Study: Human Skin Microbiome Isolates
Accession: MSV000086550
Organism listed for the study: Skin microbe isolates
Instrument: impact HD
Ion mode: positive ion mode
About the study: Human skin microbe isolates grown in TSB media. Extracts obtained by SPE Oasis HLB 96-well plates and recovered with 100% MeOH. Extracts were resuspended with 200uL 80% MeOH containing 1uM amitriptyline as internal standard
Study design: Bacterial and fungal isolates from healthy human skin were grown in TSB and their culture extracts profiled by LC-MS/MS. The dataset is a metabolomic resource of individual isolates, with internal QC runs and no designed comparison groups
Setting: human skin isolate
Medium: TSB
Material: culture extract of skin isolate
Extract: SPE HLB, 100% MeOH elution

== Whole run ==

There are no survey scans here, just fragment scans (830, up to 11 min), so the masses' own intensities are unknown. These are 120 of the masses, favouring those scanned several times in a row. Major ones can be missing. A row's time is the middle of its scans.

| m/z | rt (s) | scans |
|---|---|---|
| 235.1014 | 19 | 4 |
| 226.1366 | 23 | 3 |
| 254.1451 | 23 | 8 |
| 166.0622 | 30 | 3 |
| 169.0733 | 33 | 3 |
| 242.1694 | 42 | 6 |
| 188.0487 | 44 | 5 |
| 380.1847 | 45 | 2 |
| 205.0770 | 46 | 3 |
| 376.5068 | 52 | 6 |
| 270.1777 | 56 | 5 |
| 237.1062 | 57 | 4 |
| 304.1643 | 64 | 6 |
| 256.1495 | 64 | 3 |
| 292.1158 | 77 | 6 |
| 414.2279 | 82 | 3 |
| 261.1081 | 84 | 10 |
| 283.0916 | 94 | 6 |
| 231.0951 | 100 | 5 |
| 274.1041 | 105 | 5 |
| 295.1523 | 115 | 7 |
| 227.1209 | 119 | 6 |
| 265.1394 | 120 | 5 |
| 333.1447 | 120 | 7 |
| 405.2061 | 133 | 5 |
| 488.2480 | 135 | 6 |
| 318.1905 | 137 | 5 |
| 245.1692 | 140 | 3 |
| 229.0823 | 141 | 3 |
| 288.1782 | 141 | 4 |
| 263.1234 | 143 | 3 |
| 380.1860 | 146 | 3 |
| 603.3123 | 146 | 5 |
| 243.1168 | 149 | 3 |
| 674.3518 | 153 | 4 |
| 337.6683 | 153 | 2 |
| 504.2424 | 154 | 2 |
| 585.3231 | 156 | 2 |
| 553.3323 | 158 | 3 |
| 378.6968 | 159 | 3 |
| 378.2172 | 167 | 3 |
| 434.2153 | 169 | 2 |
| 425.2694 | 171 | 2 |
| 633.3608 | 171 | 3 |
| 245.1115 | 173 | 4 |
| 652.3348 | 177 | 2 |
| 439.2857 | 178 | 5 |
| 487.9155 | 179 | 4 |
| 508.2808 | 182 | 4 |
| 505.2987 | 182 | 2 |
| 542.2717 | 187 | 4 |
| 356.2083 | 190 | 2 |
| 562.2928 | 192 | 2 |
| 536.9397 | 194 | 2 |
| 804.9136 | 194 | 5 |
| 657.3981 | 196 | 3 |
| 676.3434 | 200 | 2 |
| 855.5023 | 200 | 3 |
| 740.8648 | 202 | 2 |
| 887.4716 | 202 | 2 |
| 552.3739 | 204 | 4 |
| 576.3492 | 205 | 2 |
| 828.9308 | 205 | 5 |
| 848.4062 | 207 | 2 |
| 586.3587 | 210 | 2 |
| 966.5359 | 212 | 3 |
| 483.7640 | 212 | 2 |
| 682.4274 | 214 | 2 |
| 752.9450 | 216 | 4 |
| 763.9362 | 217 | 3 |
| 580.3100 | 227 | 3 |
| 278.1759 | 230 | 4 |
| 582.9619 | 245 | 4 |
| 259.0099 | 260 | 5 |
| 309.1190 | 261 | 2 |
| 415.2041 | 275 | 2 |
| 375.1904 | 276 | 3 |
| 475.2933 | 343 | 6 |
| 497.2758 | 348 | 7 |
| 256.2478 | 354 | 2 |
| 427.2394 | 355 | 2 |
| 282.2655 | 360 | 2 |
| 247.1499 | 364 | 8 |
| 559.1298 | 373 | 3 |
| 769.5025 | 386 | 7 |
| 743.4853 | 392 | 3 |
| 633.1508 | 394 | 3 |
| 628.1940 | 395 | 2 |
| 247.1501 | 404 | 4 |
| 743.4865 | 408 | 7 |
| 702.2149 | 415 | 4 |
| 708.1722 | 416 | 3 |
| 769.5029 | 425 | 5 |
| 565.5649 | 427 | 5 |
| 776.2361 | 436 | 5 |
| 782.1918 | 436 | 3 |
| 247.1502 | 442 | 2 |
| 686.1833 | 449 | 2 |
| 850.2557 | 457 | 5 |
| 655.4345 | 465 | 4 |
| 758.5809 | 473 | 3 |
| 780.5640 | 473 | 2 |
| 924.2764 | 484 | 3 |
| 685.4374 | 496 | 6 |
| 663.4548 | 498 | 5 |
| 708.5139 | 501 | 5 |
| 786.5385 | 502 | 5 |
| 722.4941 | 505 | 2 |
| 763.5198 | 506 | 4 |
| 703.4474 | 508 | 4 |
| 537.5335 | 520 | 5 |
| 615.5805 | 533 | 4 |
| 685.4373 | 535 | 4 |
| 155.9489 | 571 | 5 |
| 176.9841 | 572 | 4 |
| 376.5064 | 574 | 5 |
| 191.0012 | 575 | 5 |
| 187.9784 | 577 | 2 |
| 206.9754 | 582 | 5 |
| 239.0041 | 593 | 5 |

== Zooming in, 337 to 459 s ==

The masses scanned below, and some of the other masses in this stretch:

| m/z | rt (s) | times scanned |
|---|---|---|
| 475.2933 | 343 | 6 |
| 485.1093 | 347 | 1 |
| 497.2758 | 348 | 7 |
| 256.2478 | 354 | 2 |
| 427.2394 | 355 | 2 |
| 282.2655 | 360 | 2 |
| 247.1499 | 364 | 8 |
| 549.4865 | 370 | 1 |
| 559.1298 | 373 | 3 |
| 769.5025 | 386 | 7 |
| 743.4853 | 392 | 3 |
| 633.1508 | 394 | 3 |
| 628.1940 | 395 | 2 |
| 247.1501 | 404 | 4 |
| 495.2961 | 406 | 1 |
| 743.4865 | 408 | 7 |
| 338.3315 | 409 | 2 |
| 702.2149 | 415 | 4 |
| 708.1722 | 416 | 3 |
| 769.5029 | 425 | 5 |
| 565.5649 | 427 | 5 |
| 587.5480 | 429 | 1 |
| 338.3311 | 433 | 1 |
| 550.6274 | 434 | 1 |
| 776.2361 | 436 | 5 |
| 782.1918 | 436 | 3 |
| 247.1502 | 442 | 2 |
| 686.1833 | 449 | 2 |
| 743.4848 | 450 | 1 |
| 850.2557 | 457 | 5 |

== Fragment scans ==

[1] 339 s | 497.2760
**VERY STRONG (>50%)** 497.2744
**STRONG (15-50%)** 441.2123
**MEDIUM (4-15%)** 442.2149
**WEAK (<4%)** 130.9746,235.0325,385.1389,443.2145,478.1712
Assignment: Ion formula probably C26H34N8NaO+. This scan alone may not settle the call.
Peaks: 441.2123 C22H26N8NaO+ loss of C4H8; 497.2744 precursor

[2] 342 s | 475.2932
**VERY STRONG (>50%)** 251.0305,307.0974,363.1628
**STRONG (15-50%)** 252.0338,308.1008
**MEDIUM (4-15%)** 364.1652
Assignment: Ion formula probably C26H35N8O+. Another ion of the same compound would help confirm this. Some main peaks are unassigned, so the spectrum may be mixed.

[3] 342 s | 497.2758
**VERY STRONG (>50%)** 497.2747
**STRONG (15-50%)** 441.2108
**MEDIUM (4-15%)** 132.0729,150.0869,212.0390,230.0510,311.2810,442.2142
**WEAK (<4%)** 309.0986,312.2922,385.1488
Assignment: Ion formula probably C26H34N8NaO+. This scan alone may not settle the call.
Peaks: 385.1488 C18H18N8NaO+; 441.2108 C22H26N8NaO+ loss of C4H8; 497.2747 precursor

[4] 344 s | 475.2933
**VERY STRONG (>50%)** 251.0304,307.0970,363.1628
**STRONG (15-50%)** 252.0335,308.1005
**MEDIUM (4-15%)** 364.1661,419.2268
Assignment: Ion formula probably C26H35N8O+. Another ion of the same compound would help confirm this. Some main peaks are unassigned, so the spectrum may be mixed.

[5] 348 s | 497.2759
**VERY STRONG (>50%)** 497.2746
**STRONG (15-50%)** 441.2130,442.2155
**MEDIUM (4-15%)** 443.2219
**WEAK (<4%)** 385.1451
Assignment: Ion formula probably C27H37N4O5+. This scan alone may not settle the call.
Peaks: 441.2130 C23H29N4O5+ loss of C4H8; 497.2746 precursor

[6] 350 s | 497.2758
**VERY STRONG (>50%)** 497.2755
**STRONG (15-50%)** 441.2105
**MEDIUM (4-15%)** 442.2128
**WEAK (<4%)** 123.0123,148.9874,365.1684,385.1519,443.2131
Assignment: Ion formula probably C27H37N4O5+. This scan alone may not settle the call.

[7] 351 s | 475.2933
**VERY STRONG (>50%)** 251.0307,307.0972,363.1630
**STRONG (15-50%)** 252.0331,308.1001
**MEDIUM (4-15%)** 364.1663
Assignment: Ion formula probably C26H35N8O+. Another ion of the same compound would help confirm this. Some main peaks are unassigned, so the spectrum may be mixed.

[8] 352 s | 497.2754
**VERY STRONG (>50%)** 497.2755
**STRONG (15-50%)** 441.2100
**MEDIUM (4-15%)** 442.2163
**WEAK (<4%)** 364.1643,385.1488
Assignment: Ion formula probably C27H37N4O5+. This scan alone may not settle the call.

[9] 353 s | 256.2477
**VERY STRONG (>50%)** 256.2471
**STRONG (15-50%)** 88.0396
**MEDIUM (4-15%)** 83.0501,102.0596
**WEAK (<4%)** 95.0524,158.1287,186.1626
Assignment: Unassigned.

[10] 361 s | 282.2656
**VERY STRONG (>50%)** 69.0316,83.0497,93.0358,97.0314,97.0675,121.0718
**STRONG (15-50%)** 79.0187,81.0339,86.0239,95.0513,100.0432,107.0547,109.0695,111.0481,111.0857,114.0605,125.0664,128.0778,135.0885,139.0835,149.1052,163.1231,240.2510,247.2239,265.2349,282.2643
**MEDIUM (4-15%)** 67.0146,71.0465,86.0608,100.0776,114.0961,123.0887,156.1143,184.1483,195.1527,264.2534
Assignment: Small ions: 81.0339 C5H5O+.

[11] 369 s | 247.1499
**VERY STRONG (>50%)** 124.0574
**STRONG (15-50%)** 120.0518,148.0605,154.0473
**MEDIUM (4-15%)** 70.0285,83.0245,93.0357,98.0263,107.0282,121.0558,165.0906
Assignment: Unknown.

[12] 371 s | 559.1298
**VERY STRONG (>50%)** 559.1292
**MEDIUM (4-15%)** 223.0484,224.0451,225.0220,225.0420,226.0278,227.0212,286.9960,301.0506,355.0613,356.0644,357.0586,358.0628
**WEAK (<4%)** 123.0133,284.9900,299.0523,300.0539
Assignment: Ion formula probably C26H25ClN6NaO3S+. This scan alone may not settle the call.
Peaks: 123.0133 C6H5NS+•; 299.0523 C20H11OS+; 357.0586 C22H13O3S+; 559.1292 precursor
Possible structures for C26H25ClN6O3S [M+Na]+ (probability): 8% N#CCCN(C1CCCC1)S(=O)(=O)c1ccc(Nc2ncc3c(n2)-c2ccc(Cl)cc2NC(=O)C3)cc1; 3% [C-]#[N+]CCN(C1CCCC1)S(=O)(=O)c1ccc(Nc2ncc3c(n2)-c2ccc(Cl)cc2NC(=O)C3)cc1; 89% not listed

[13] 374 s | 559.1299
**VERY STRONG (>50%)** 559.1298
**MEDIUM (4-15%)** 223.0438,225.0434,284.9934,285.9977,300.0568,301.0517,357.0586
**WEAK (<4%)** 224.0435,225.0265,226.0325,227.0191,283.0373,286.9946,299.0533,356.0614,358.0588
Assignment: Ion formula probably C26H25ClN6NaO3S+. This scan alone may not settle the call.
Peaks: 224.0435 C10H7N3NaO2+; 226.0325 C13H8NOS+; 285.9977 C9H4ClN6NaO2+•; 286.9946 C10H5ClN4NaO3+; 356.0614 C18H15ClN3OS+; 357.0586 C22H13O3S+; 559.1298 precursor
Possible structures for C26H25ClN6O3S [M+Na]+ (probability): 8% N#CCCN(C1CCCC1)S(=O)(=O)c1ccc(Nc2ncc3c(n2)-c2ccc(Cl)cc2NC(=O)C3)cc1; 3% [C-]#[N+]CCN(C1CCCC1)S(=O)(=O)c1ccc(Nc2ncc3c(n2)-c2ccc(Cl)cc2NC(=O)C3)cc1; 89% not listed

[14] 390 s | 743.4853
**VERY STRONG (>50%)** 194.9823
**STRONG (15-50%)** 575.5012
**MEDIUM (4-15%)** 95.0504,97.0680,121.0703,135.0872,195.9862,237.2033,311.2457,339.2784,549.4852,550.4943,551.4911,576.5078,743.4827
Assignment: Ion formula probably C38H73NaO10P+.
Peaks: 549.4852 C33H66NaO4+; 575.5012 C35H68NaO4+; 743.4827 precursor

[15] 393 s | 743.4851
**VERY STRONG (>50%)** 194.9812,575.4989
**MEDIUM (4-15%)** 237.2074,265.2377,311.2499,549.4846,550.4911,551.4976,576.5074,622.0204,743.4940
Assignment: Ion formula probably C38H73NaO10P+.
Peaks: 549.4846 C33H66NaO4+

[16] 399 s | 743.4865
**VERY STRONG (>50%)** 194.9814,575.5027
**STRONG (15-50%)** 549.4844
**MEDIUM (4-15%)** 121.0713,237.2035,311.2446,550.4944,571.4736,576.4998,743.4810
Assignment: Ion formula probably C38H73NaO10P+.
Peaks: 549.4844 C33H66NaO4+; 571.4736 C37H63O4+; 743.4810 precursor

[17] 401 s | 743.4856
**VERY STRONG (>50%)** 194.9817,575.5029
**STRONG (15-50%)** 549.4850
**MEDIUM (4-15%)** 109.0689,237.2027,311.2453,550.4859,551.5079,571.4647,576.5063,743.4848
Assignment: Ion formula probably C38H73NaO10P+.
Peaks: 549.4850 C33H66NaO4+; 743.4848 precursor

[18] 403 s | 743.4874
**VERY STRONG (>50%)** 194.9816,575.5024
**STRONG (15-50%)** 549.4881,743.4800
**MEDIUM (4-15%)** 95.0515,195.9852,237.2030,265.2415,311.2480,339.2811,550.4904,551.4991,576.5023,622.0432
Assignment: Ion formula probably C38H73NaO10P+.
Peaks: 549.4881 C35H65O4+; 551.4991 C33H68NaO4+; 743.4800 precursor

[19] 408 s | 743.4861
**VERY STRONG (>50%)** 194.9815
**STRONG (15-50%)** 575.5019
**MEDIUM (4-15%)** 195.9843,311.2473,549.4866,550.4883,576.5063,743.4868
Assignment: Ion formula probably C38H73NaO10P+.

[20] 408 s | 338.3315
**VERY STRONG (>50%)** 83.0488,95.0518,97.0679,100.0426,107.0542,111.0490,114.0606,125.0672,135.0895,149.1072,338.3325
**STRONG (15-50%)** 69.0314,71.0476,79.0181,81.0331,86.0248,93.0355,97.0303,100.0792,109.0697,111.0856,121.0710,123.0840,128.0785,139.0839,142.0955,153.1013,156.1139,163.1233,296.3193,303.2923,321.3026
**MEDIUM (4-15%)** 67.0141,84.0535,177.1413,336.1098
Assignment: Mass differences fit C2H2O to 296.3193. Small ions: 83.0488 C5H7O+, 81.0331 C5H5O+, 79.0181 C5H3O+.

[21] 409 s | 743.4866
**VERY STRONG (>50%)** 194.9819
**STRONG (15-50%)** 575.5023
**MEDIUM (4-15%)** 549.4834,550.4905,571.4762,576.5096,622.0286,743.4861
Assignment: Ion formula probably C38H73NaO10P+.
Peaks: 549.4834 C33H66NaO4+; 743.4861 precursor

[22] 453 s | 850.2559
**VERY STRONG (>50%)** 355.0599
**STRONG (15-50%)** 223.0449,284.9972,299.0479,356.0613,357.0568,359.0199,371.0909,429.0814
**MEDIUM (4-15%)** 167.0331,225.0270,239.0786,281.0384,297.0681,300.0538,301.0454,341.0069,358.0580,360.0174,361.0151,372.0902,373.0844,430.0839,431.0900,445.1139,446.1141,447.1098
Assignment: Ion formula probably C42H44NO18+. Another ion of the same compound would help confirm this.
Peaks: 167.0331 C8H7O4+; 223.0449 C7H11O8+; 225.0270 C9H7NO6+•; 284.9972 C6H7NO12+•; 371.0909 C23H15O5+; 429.0814 C21H17O10+; 445.1139 C22H21O10+; 446.1141 C14H24NO15+

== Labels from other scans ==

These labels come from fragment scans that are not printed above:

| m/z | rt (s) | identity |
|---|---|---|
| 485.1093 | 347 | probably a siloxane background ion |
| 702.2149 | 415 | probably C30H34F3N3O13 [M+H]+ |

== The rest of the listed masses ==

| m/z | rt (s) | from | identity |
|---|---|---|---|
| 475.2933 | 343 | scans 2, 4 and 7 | tentatively C26H35N8O+ (the spectrum may be mixed) |
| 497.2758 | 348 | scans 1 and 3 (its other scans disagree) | tentatively C26H34N8NaO+ |
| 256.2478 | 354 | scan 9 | unlabelled |
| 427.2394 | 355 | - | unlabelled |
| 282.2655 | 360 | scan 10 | unlabelled |
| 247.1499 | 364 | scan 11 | unlabelled |
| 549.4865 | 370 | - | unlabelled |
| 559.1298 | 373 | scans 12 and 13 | tentatively C26H25ClN6NaO3S+ |
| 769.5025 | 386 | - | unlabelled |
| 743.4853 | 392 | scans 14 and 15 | tentatively C38H73NaO10P+ |
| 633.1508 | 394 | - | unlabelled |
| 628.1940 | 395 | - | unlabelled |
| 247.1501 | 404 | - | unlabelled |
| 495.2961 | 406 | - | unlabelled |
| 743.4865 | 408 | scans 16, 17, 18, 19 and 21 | tentatively C38H73NaO10P+ |
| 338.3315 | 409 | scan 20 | unlabelled |
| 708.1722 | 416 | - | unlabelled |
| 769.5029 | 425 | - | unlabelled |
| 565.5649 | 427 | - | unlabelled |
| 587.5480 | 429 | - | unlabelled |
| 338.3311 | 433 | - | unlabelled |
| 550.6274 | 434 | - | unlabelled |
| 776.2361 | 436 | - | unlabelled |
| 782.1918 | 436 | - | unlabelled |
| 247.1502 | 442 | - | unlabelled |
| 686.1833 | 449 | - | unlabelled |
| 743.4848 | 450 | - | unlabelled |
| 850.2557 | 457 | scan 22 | tentatively C42H44NO18+ |